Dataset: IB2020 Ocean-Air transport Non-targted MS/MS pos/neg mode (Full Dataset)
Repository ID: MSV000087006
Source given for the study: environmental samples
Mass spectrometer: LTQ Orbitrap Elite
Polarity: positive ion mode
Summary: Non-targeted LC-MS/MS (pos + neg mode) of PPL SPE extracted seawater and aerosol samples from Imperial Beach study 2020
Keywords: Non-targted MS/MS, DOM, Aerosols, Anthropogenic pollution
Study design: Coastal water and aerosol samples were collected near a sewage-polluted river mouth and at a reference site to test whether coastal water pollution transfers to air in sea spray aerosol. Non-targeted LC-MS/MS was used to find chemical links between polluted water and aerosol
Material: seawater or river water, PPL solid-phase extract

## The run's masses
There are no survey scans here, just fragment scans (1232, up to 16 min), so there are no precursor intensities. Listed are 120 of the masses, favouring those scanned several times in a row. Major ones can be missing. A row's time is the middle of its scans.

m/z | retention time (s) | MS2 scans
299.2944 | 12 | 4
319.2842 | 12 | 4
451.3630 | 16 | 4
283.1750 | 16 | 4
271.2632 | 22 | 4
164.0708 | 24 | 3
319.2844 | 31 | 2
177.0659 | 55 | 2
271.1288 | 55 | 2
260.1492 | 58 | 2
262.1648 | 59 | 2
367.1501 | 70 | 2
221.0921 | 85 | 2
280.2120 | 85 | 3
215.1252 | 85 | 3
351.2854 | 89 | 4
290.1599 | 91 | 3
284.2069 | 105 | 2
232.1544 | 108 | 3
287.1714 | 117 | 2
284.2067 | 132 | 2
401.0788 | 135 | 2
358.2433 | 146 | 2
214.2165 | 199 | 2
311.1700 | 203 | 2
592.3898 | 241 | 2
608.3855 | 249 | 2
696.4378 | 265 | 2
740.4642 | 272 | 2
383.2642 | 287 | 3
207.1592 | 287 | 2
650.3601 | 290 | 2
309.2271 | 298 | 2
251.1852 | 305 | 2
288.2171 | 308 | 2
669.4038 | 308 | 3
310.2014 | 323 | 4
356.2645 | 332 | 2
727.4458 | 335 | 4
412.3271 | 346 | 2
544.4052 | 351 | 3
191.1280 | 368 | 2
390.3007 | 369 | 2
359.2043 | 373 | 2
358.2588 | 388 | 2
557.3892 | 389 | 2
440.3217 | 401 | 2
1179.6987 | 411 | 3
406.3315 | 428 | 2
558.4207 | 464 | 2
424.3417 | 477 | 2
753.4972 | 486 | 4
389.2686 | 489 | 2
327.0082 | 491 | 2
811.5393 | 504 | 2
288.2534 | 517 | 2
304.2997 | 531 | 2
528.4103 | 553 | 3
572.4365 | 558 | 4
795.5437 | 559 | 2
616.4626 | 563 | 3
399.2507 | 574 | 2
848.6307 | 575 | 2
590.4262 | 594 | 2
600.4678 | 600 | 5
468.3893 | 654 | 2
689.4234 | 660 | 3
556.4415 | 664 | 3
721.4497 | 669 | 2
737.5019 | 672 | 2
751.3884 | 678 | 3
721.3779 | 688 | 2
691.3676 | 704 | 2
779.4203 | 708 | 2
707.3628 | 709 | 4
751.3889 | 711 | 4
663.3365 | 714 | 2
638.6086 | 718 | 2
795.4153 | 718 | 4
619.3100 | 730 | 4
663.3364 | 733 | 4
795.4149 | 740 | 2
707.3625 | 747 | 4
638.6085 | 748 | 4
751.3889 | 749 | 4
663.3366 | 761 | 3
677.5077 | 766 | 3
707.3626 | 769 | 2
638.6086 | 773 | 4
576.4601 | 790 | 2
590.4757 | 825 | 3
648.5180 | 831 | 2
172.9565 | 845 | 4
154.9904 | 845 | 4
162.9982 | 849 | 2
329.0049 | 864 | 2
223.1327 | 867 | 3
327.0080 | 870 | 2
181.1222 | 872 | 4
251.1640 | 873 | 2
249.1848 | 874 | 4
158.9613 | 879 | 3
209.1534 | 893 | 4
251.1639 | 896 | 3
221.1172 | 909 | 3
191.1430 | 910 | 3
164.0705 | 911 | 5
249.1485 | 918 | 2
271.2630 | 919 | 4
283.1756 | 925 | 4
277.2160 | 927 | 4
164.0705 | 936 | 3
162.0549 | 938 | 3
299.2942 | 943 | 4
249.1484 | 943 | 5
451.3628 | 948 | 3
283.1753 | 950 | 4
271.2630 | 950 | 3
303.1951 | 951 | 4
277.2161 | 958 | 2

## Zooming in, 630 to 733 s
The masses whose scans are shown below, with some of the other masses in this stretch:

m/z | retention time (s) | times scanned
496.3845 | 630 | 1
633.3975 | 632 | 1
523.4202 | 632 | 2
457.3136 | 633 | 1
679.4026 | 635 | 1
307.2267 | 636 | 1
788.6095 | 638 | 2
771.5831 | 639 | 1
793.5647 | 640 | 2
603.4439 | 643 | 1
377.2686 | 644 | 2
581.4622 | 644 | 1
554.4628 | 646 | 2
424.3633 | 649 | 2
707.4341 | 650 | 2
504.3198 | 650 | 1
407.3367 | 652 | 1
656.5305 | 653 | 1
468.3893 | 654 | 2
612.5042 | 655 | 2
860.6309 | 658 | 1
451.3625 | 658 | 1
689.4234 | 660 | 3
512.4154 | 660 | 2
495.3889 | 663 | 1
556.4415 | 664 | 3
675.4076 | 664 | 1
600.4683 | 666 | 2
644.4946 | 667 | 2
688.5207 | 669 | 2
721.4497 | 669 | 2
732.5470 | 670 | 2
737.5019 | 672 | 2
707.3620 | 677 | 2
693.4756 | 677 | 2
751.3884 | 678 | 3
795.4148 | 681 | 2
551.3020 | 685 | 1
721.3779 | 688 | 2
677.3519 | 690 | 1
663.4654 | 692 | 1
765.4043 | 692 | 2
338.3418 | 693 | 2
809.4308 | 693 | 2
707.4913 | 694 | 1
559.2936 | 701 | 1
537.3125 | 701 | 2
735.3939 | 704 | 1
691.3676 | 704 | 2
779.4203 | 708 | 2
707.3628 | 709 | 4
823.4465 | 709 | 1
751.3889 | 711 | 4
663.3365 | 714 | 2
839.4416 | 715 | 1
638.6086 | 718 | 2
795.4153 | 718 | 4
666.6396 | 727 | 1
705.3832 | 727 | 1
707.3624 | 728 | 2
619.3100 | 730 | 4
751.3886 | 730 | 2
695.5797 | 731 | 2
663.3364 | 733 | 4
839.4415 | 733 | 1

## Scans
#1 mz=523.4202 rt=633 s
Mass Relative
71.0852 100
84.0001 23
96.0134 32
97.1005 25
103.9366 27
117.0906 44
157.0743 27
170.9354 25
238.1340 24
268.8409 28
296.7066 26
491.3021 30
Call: Ion formula probably C28H59O8+. A better scan would help confirm this.

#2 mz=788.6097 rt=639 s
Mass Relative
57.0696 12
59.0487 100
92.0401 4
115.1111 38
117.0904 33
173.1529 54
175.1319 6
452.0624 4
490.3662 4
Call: Ion C40H86NO13+, likely [M+NH4]+ of C40H82O13; structure open. (p = 0.87). Likely class: Organooxygen compounds.
Structure candidates for C40H82O13 [M+NH4]+, most likely first:
  CCCCOCC(C)OCC(C)OCC(C)OCC(C)OCC(C)OCC(C)OCC(C)OCC(C)OCC(C)OCC(C)OCC(C)OCC(C)O 0.40
  CCCCOC(C)COC(C)COC(C)COC(C)COC(C)COC(C)COC(C)COC(C)COC(C)COC(C)COC(C)COC(C)CO 0.26
  not listed 0.34
Peaks:
  57.0696: C4H9+
  59.0487: C3H7O+
  115.1111: C7H15O+
  117.0904: C6H13O2+
  173.1529: C10H21O2+
  175.1319: C9H19O3+

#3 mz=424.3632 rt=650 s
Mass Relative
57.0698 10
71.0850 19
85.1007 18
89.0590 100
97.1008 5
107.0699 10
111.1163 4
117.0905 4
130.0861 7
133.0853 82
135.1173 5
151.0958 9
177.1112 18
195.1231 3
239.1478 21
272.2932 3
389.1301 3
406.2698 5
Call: Likely Laureth-5, CCCCCCCCCCCCOCCOCCOCCOCCOCCO or a close isomer (C22H46O6, [M+NH4]+). (p = 0.74). Likely class: Organooxygen compounds.
Structure candidates for C22H46O6 [M+NH4]+, most likely first:
  Laureth-5, CCCCCCCCCCCCOCCOCCOCCOCCOCCO 0.47
  CCCCCCCCCCC(C)OCCOCCOCCOCCOCCO 0.17
  CCCCCCCCCC(CC)OCCOCCOCCOCCOCCO 0.09
  CCCCCCCC(CCCC)OCCOCCOCCOCCOCCO 0.04
  not listed 0.23
Peaks:
  57.0698: C4H9+
  71.0850: C5H11+
  85.1007: C6H13+
  97.1008: C7H13+
  107.0699: C4H11O3+
  151.0958: C6H15O4+
  239.1478: C10H23O6+

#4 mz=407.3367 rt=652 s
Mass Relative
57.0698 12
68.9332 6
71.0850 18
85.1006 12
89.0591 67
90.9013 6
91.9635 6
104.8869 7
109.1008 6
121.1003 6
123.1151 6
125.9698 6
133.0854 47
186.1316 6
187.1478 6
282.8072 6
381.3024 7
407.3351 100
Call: Likely Laureth-5, CCCCCCCCCCCCOCCOCCOCCOCCOCCO or a close isomer (C22H46O6, [M+H]+). (p = 0.90). Likely class: Organooxygen compounds.
Structure candidates for C22H46O6 [M+H]+, most likely first:
  Laureth-5, CCCCCCCCCCCCOCCOCCOCCOCCOCCO 0.42
  not listed 0.58
Peaks:
  57.0698: C4H9+
  71.0850: C5H11+
  85.1006: C6H13+
  109.1008: C8H13+
  121.1003: C9H13+
  187.1478: C14H19+
  407.3351: C22H47O6+ (precursor)

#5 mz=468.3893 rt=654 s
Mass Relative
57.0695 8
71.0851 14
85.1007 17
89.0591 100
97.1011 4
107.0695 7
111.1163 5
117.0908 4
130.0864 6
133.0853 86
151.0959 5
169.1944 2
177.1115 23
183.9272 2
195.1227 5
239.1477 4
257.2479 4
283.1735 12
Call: [M+NH4]+ of C24H50O7; a weak lead is Hexaethylene glycol monododecyl ether, CCCCCCCCCCCCOCCOCCOCCOCCOCCOCCO or something close to it. (p = 0.55). Likely class: Organooxygen compounds.
Peaks:
  57.0695: C4H9+
  71.0851: C5H11+
  85.1007: C6H13+
  97.1011: C7H13+
  107.0695: C4H11O3+
  111.1163: C8H15+
  151.0959: C6H15O4+
  195.1227: C8H19O5+
  239.1477: C10H23O6+
  283.1735: C12H27O7+

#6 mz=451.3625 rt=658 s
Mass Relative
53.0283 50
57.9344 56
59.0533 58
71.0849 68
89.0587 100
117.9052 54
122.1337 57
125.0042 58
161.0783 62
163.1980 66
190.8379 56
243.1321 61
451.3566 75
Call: Comes out with scan 5, and together they fit one molecule, C24H50O7, as [M+NH4]+ there and [M+H]+ here. So this ion is probably C24H51O7+.

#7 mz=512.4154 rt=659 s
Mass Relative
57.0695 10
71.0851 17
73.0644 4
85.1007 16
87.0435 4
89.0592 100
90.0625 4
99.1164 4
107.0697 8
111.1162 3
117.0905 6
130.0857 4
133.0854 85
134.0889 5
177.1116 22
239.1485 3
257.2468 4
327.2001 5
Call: [M+NH4]+ of C26H54O8; a weak lead is Dodecylheptaglycol, CCCCCCCCCCCCOCCOCCOCCOCCOCCOCCOCCO or something close to it. (p = 0.69). Likely class: Organooxygen compounds.
Peaks:
  57.0695: C4H9+
  71.0851: C5H11+
  73.0644: C4H9O+
  85.1007: C6H13+
  89.0592: C4H9O2+
  107.0697: C4H11O3+
  117.0905: C6H13O2+
  133.0854: C6H13O3+
  177.1116: C8H17O4+
  257.2468: C16H33O2+
  327.2001: C14H31O8+

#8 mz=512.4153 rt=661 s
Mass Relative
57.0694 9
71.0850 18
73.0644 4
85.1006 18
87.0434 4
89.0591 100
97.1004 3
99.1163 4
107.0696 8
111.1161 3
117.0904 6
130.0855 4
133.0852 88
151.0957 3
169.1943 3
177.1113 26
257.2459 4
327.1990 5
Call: [M+NH4]+ of C26H54O8; a weak lead is Dodecylheptaglycol, CCCCCCCCCCCCOCCOCCOCCOCCOCCOCCOCCO or something close to it. (p = 0.69). Likely class: Organooxygen compounds.
Peaks:
  57.0694: C4H9+
  71.0850: C5H11+
  73.0644: C4H9O+
  85.1006: C6H13+
  89.0591: C4H9O2+
  107.0696: C4H11O3+
  117.0904: C6H13O2+
  133.0852: C6H13O3+
  177.1113: C8H17O4+
  257.2459: C16H33O2+
  327.1990: C14H31O8+

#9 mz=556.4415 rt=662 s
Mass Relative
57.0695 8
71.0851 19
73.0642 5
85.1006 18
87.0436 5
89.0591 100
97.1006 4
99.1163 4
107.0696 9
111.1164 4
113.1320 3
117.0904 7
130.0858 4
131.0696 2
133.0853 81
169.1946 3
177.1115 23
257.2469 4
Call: [M+NH4]+ of C28H58O9; a weak lead is Octaethylene glycol monododecyl ether, CCCCCCCCCCCCOCCOCCOCCOCCOCCOCCOCCOCCO or something close to it. (p = 0.57). Likely class: Organooxygen compounds.
Peaks:
  57.0695: C4H9+
  71.0851: C5H11+
  73.0642: C4H9O+
  85.1006: C6H13+
  87.0436: C4H7O2+
  89.0591: C4H9O2+
  107.0696: C4H11O3+
  117.0904: C6H13O2+
  133.0853: C6H13O3+
  177.1115: C8H17O4+

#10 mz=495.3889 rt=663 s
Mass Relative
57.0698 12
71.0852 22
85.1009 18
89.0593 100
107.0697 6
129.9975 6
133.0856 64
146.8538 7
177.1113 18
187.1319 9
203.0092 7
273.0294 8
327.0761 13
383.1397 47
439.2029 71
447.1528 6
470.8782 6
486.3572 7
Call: Elutes with scan 7, and the two masses fit one molecule, C26H54O8, as [M+NH4]+ there and [M+H]+ here. So this ion is probably C26H55O8+.
Structure candidates for C26H54O8 [M+H]+, most likely first:
  Dodecylheptaglycol, CCCCCCCCCCCCOCCOCCOCCOCCOCCOCCOCCO 0.45
  not listed 0.55
Peaks:
  57.0698: C4H9+
  71.0852: C5H11+
  85.1009: C6H13+
  89.0593: C4H9O2+
  107.0697: C4H11O3+
  133.0856: C6H13O3+
  177.1113: C8H17O4+
  187.1319: C10H19O3+

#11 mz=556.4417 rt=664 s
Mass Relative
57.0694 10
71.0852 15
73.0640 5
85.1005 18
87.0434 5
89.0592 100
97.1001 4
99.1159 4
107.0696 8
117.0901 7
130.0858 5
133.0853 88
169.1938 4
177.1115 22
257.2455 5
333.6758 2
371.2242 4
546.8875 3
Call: [M+NH4]+ of C28H58O9; a weak lead is Octaethylene glycol monododecyl ether, CCCCCCCCCCCCOCCOCCOCCOCCOCCOCCOCCOCCO or something close to it. (p = 0.56). Likely class: Organooxygen compounds.
Peaks:
  57.0694: C4H9+
  71.0852: C5H11+
  73.0640: C4H9O+
  85.1005: C6H13+
  87.0434: C4H7O2+
  89.0592: C4H9O2+
  99.1159: C7H15+
  107.0696: C4H11O3+
  117.0901: C6H13O2+
  133.0853: C6H13O3+
  169.1938: C12H25+
  177.1115: C8H17O4+
  257.2455: C16H33O2+

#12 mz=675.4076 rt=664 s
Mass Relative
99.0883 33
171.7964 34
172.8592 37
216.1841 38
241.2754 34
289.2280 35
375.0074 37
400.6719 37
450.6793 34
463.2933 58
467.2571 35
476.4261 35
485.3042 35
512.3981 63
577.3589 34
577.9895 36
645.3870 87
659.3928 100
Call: Ion formula probably C36H60NaO10+. A better scan would help confirm this.

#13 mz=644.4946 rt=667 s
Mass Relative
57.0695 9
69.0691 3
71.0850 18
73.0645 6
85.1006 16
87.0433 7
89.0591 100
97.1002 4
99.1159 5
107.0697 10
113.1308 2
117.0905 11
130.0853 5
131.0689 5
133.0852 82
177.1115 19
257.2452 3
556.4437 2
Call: [M+NH4]+ of C32H66O11; a weak lead is CCCCCCCCCCCCOCCOCCOCCOCCOCCOCCOCCOCCOCCOCCO or something close to it. (p = 0.52). Likely class: Organooxygen compounds.
Peaks:
  57.0695: C4H9+
  71.0850: C5H11+
  73.0645: C4H9O+
  85.1006: C6H13+
  87.0433: C4H7O2+
  89.0591: C4H9O2+
  99.1159: C7H15+
  107.0697: C4H11O3+
  117.0905: C6H13O2+
  131.0689: C6H11O3+
  133.0852: C6H13O3+
  177.1115: C8H17O4+

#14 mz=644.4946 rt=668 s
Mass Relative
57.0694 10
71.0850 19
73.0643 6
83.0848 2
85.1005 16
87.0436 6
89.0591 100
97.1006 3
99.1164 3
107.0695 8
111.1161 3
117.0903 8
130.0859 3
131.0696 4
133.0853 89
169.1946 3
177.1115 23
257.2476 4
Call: [M+NH4]+ of C32H66O11; a weak lead is CCCCCCCCCCCCOCCOCCOCCOCCOCCOCCOCCOCCOCCOCCO or something close to it. (p = 0.53). Likely class: Organooxygen compounds.
Peaks:
  57.0694: C4H9+
  71.0850: C5H11+
  73.0643: C4H9O+
  85.1005: C6H13+
  87.0436: C4H7O2+
  89.0591: C4H9O2+
  107.0695: C4H11O3+
  117.0903: C6H13O2+
  133.0853: C6H13O3+
  177.1115: C8H17O4+

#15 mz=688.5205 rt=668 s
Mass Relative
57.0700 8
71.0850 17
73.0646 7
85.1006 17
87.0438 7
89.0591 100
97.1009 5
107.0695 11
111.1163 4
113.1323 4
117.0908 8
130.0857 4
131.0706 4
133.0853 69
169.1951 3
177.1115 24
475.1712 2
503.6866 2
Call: [M+NH4]+ of C34H70O12; a weak lead is CCCCCCCCCCCCOCCOCCOCCOCCOCCOCCOCCOCCOCCOCCOCCO or something close to it. (p = 0.56). Likely class: Organooxygen compounds.
Peaks:
  57.0700: C4H9+
  71.0850: C5H11+
  73.0646: C4H9O+
  85.1006: C6H13+
  87.0438: C4H7O2+
  89.0591: C4H9O2+
  97.1009: C7H13+
  107.0695: C4H11O3+
  117.0908: C6H13O2+
  131.0706: C6H11O3+
  133.0853: C6H13O3+
  177.1115: C8H17O4+

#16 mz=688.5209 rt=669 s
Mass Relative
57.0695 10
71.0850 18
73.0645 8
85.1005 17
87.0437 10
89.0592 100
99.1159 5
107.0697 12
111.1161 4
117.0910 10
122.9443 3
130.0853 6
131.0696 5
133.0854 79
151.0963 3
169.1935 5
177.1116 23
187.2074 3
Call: [M+NH4]+ of C34H70O12; a weak lead is CCCCCCCCCCCCOCCOCCOCCOCCOCCOCCOCCOCCOCCOCCOCCO or something close to it. (p = 0.55). Likely class: Organooxygen compounds.
Peaks:
  57.0695: C4H9+
  71.0850: C5H11+
  73.0645: C4H9O+
  85.1005: C6H13+
  87.0437: C4H7O2+
  89.0592: C4H9O2+
  99.1159: C7H15+
  107.0697: C4H11O3+
  111.1161: C8H15+
  117.0910: C6H13O2+
  131.0696: C6H11O3+
  133.0854: C6H13O3+
  169.1935: C12H25+
  177.1116: C8H17O4+

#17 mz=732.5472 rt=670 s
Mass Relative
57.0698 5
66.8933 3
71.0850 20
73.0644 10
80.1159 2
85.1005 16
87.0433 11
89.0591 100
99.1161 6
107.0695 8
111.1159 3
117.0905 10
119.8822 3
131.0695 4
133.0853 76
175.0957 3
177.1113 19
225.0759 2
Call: [M+NH4]+ of C36H74O13; a weak lead is CCCCCCCCCCCCOCCOCCOCCOCCOCCOCCOCCOCCOCCOCCOCCOCCO or something close to it. (p = 0.52). Likely class: Organooxygen compounds.
Structure candidates for C36H74O13 [M+NH4]+, most likely first:
  CCCCCCCCCCCCOCCOCCOCCOCCOCCOCCOCCOCCOCCOCCOCCOCCO 0.38
  not listed 0.62
Peaks:
  57.0698: C4H9+
  71.0850: C5H11+
  73.0644: C4H9O+
  85.1005: C6H13+
  87.0433: C4H7O2+
  89.0591: C4H9O2+
  99.1161: C7H15+
  107.0695: C4H11O3+
  117.0905: C6H13O2+
  133.0853: C6H13O3+
  177.1113: C8H17O4+

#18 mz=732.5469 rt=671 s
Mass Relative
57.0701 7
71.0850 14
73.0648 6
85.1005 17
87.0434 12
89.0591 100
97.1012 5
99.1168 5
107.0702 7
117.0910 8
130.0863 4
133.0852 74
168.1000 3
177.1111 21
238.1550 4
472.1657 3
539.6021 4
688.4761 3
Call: [M+NH4]+ of C36H74O13; a weak lead is CCCCCCCCCCCCOCCOCCOCCOCCOCCOCCOCCOCCOCCOCCOCCOCCO or something close to it. (p = 0.52). Likely class: Organooxygen compounds.
Structure candidates for C36H74O13 [M+NH4]+, most likely first:
  CCCCCCCCCCCCOCCOCCOCCOCCOCCOCCOCCOCCOCCOCCOCCOCCO 0.38
  not listed 0.62
Peaks:
  57.0701: C4H9+
  71.0850: C5H11+
  73.0648: C4H9O+
  85.1005: C6H13+
  87.0434: C4H7O2+
  89.0591: C4H9O2+
  97.1012: C7H13+
  99.1168: C7H15+
  107.0702: C4H11O3+
  117.0910: C6H13O2+
  133.0852: C6H13O3+
  177.1111: C8H17O4+

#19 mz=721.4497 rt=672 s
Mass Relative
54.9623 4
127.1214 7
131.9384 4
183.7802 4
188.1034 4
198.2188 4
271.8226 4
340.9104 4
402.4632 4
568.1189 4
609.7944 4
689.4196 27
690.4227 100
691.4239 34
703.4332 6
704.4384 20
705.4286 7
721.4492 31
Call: Ion formula C38H66NaO11+; adduct and structure open. A better scan would help confirm this. Some main peaks are unassigned, so the spectrum may be mixed.

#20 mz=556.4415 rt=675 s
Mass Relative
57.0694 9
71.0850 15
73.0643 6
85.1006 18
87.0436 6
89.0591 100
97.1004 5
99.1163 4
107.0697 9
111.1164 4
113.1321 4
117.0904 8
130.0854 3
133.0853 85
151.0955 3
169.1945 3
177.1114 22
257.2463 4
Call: [M+NH4]+ of C28H58O9; a weak lead is Octaethylene glycol monododecyl ether, CCCCCCCCCCCCOCCOCCOCCOCCOCCOCCOCCOCCO or something close to it. (p = 0.57). Likely class: Organooxygen compounds.
Peaks:
  57.0694: C4H9+
  71.0850: C5H11+
  73.0643: C4H9O+
  85.1006: C6H13+
  87.0436: C4H7O2+
  89.0591: C4H9O2+
  97.1004: C7H13+
  99.1163: C7H15+
  107.0697: C4H11O3+
  117.0904: C6H13O2+
  133.0853: C6H13O3+
  177.1114: C8H17O4+
  257.2463: C16H33O2+

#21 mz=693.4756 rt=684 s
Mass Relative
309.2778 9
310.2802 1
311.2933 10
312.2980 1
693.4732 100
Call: Ion C34H70NaO12+, likely [M+Na]+ of C34H70O12; structure open. Another ion of the same compound would help confirm this. (p = 0.71).
Peaks:
  309.2778: C20H37O2+
  311.2933: C20H39O2+
  693.4732: C34H70NaO12+ (precursor)

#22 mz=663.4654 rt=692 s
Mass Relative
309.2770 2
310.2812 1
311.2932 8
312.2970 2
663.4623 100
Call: Ion C33H68NaO11+, likely [M+Na]+ of C33H68O11; structure open. (p = 0.73). Likely class: Organooxygen compounds. Another ion of the same compound would help confirm this.
Peaks:
  309.2770: C20H37O2+
  311.2932: C20H39O2+
  663.4623: C33H68NaO11+ (precursor)

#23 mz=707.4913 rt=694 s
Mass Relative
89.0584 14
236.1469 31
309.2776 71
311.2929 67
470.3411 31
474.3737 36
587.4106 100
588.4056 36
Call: Ion C35H72NaO12+, likely [M+Na]+ of C35H72O12; structure open. (p = 0.89). Likely class: Organooxygen compounds. Another ion of the same compound would help confirm this.
Peaks:
  89.0584: C4H9O2+
  309.2776: C20H37O2+
  311.2929: C20H39O2+
  587.4106: C30H60NaO9+

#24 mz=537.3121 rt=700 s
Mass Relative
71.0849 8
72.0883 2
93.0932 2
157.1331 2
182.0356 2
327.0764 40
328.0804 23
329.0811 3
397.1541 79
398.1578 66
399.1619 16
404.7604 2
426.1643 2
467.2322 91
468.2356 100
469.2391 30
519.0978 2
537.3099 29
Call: Ion formula probably C33H46O4P+.

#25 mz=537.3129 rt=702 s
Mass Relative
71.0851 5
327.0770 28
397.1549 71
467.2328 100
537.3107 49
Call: Ion C33H46O4P+, likely [M+H]+ of C33H45O4P; structure open. (p = 0.77). Likely class: Organic phosphoric acids and derivatives.
Structure candidates for C33H45O4P [M+H]+, most likely first:
  tris[4-(2-methylbutan-2-yl)phenyl] phosphate, CCC(C)(C)c1ccc(OP(=O)(Oc2ccc(C(C)(C)CC)cc2)Oc2ccc(C(C)(C)CC)cc2)cc1 0.49
  tris[2-(2-methylbutan-2-yl)phenyl] phosphate, CCC(C)(C)c1ccccc1OP(=O)(Oc1ccccc1C(C)(C)CC)Oc1ccccc1C(C)(C)CC 0.03
  tris(4-pentan-3-ylphenyl) phosphate, CCC(CC)c1ccc(OP(=O)(Oc2ccc(C(CC)CC)cc2)Oc2ccc(C(CC)CC)cc2)cc1 0.03
  not listed 0.45
Peaks:
  71.0851: C5H11+
  327.0770: C18H16O4P+
  397.1549: C23H26O4P+
  467.2328: C28H36O4P+ (loss of C5H10)
  537.3107: C33H46O4P+ (precursor)

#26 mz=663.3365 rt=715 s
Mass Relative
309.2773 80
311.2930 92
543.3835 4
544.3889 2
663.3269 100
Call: Ranked ion formulas (unconfirmed): C35H51O12+ 0.24.

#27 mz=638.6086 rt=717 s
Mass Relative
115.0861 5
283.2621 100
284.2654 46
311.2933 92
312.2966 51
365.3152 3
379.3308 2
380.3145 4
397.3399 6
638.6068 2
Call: Ion formula probably C40H80NO4+. A better scan would help confirm this. (p = 0.76).
Peaks:
  283.2621: C18H35O2+
  311.2933: C20H39O2+
  638.6068: C40H80NO4+ (precursor)

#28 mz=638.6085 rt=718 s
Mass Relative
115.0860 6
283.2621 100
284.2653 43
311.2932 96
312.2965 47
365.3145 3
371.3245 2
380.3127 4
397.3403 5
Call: Ion formula probably C40H80NO4+. (p = 0.85).
Peaks:
  283.2621: C18H35O2+
  311.2932: C20H39O2+

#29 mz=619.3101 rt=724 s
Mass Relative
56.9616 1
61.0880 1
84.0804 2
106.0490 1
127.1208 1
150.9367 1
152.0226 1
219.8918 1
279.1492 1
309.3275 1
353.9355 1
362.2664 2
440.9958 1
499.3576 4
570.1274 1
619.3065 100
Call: Fragments with one fitting formula: 106.0490 C3H8NO3+, 84.0804 C5H10N+.

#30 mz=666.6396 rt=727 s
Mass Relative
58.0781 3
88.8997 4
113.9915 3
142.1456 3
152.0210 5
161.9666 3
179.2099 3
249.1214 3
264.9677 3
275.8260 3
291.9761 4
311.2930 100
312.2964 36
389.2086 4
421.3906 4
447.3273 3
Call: Ion formula probably C42H84NO4+. (p = 0.79).
Peaks:
  311.2930: C20H39O2+

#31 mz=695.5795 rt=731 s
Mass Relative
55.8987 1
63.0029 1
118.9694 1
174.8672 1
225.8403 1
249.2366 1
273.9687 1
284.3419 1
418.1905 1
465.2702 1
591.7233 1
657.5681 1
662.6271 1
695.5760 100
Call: Likely inorganic or metal-containing ion. (p = 0.65)

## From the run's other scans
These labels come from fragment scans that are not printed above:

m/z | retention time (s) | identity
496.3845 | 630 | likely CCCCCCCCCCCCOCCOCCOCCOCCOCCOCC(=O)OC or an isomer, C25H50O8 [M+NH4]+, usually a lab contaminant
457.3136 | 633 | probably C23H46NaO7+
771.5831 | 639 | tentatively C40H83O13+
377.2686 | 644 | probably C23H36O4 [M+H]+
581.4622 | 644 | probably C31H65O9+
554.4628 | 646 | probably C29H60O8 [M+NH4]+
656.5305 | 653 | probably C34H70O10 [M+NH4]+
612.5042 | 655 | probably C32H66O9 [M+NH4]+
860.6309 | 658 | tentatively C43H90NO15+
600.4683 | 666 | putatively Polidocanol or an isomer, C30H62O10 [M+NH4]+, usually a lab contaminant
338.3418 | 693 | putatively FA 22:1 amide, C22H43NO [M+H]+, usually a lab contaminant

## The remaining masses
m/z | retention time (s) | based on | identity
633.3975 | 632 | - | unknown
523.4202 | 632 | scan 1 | tentatively C28H59O8+
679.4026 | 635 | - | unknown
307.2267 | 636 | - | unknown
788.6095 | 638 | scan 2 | probably C40H82O13 [M+NH4]+
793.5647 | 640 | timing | probably [M+Na]+ of the molecule that gives 788.6095 (C40H82O13)
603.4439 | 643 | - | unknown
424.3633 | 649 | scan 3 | likely Laureth-5 or an isomer, C22H46O6 [M+NH4]+, usually a lab contaminant
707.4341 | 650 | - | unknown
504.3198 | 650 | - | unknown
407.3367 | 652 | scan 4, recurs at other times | likely Laureth-5 or an isomer, C22H46O6 [M+H]+, usually a lab contaminant (perhaps background, or a peak's tail)
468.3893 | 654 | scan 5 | tentatively Hexaethylene glycol monododecyl ether or an isomer, C24H50O7 [M+NH4]+, usually a lab contaminant
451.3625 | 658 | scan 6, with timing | probably [M+H]+ of the molecule that gives 468.3893 (tentatively Hexaethylene glycol monododecyl ether or an isomer), usually a lab contaminant
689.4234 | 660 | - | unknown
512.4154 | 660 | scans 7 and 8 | tentatively Dodecylheptaglycol or an isomer, C26H54O8 [M+NH4]+, usually a lab contaminant
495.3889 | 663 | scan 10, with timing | probably [M+H]+ of the molecule that gives 512.4154 (tentatively Dodecylheptaglycol or an isomer), usually a lab contaminant
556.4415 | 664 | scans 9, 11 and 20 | tentatively Octaethylene glycol monododecyl ether or an isomer, C28H58O9 [M+NH4]+, usually a lab contaminant
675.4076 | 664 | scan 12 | tentatively C36H60NaO10+
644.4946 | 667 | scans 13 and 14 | tentatively CCCCCCCCCCCCOCCOCCOCCOCCOCCOCCOCCOCCOCCOCCO or an isomer, C32H66O11 [M+NH4]+, usually a lab contaminant
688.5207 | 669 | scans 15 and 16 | tentatively CCCCCCCCCCCCOCCOCCOCCOCCOCCOCCOCCOCCOCCOCCOCCO or an isomer, C34H70O12 [M+NH4]+, usually a lab contaminant
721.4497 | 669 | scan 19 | probably C38H66NaO11+ (the spectrum may be mixed)
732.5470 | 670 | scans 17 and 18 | tentatively CCCCCCCCCCCCOCCOCCOCCOCCOCCOCCOCCOCCOCCOCCOCCOCCO or an isomer, C36H74O13 [M+NH4]+, usually a lab contaminant
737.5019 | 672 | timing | probably [M+Na]+ of the molecule that gives 732.5470 (C36H74O13), usually a lab contaminant
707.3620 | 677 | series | probably a PEG-type polymer or detergent, one of a series with steps of C2H4O
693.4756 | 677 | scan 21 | probably C34H70O12 [M+Na]+
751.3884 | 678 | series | probably a PEG-type polymer or detergent, one of a series with steps of C2H4O
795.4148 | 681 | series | probably a PEG-type polymer or detergent, one of a series with steps of C2H4O
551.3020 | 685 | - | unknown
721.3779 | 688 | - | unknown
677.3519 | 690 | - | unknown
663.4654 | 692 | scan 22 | probably C33H68O11 [M+Na]+
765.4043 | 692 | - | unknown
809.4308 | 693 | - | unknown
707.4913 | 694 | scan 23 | probably C35H72O12 [M+Na]+
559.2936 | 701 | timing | probably [M+Na]+ of the molecule that gives 537.3125 (C33H45O4P)
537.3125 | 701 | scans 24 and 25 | probably C33H45O4P [M+H]+
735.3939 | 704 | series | probably a PEG-type polymer or detergent, one of a series with steps of C2H4O
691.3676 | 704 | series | probably a PEG-type polymer or detergent, one of a series with steps of C2H4O
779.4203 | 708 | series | probably a PEG-type polymer or detergent, one of a series with steps of C2H4O
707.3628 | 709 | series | probably a PEG-type polymer or detergent, one of a series with steps of C2H4O
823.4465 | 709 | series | probably a PEG-type polymer or detergent, one of a series with steps of C2H4O
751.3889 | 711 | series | probably a PEG-type polymer or detergent, one of a series with steps of C2H4O
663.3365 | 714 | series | probably a PEG-type polymer or detergent, one of a series with steps of C2H4O
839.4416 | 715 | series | probably a PEG-type polymer or detergent, one of a series with steps of C2H4O
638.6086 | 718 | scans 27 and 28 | tentatively C40H80NO4+
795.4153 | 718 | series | probably a PEG-type polymer or detergent, one of a series with steps of C2H4O
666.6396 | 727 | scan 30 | tentatively C42H84NO4+
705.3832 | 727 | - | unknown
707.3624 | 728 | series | probably a PEG-type polymer or detergent, one of a series with steps of C2H4O
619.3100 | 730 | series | probably a PEG-type polymer or detergent, one of a series with steps of C2H4O
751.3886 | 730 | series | probably a PEG-type polymer or detergent, one of a series with steps of C2H4O
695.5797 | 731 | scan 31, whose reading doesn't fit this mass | unknown
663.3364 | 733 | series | probably a PEG-type polymer or detergent, one of a series with steps of C2H4O
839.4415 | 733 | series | probably a PEG-type polymer or detergent, one of a series with steps of C2H4O

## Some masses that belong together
- At 638 s, 2 masses probably come from one molecule, C40H82O13: 788.6095 [M+NH4]+ and 793.5647 [M+Na]+.
- At 654 s, 2 masses probably come from one molecule, tentatively Hexaethylene glycol monododecyl ether or an isomer (C24H50O7), usually a lab contaminant: 468.3893 [M+NH4]+ and 451.3625 [M+H]+.
- At 660 s, 2 masses probably come from one molecule, tentatively Dodecylheptaglycol or an isomer (C26H54O8), usually a lab contaminant: 512.4154 [M+NH4]+ and 495.3889 [M+H]+.
- At 670 s, 2 masses probably come from one molecule, tentatively CCCCCCCCCCCCOCCOCCOCCOCCOCCOCCOCCOCCOCCOCCOCCOCCO or an isomer (C36H74O13), usually a lab contaminant: 732.5470 [M+NH4]+ and 737.5019 [M+Na]+.
- At 701 s, 2 masses probably come from one molecule, C33H45O4P: 537.3125 [M+H]+ and 559.2936 [M+Na]+.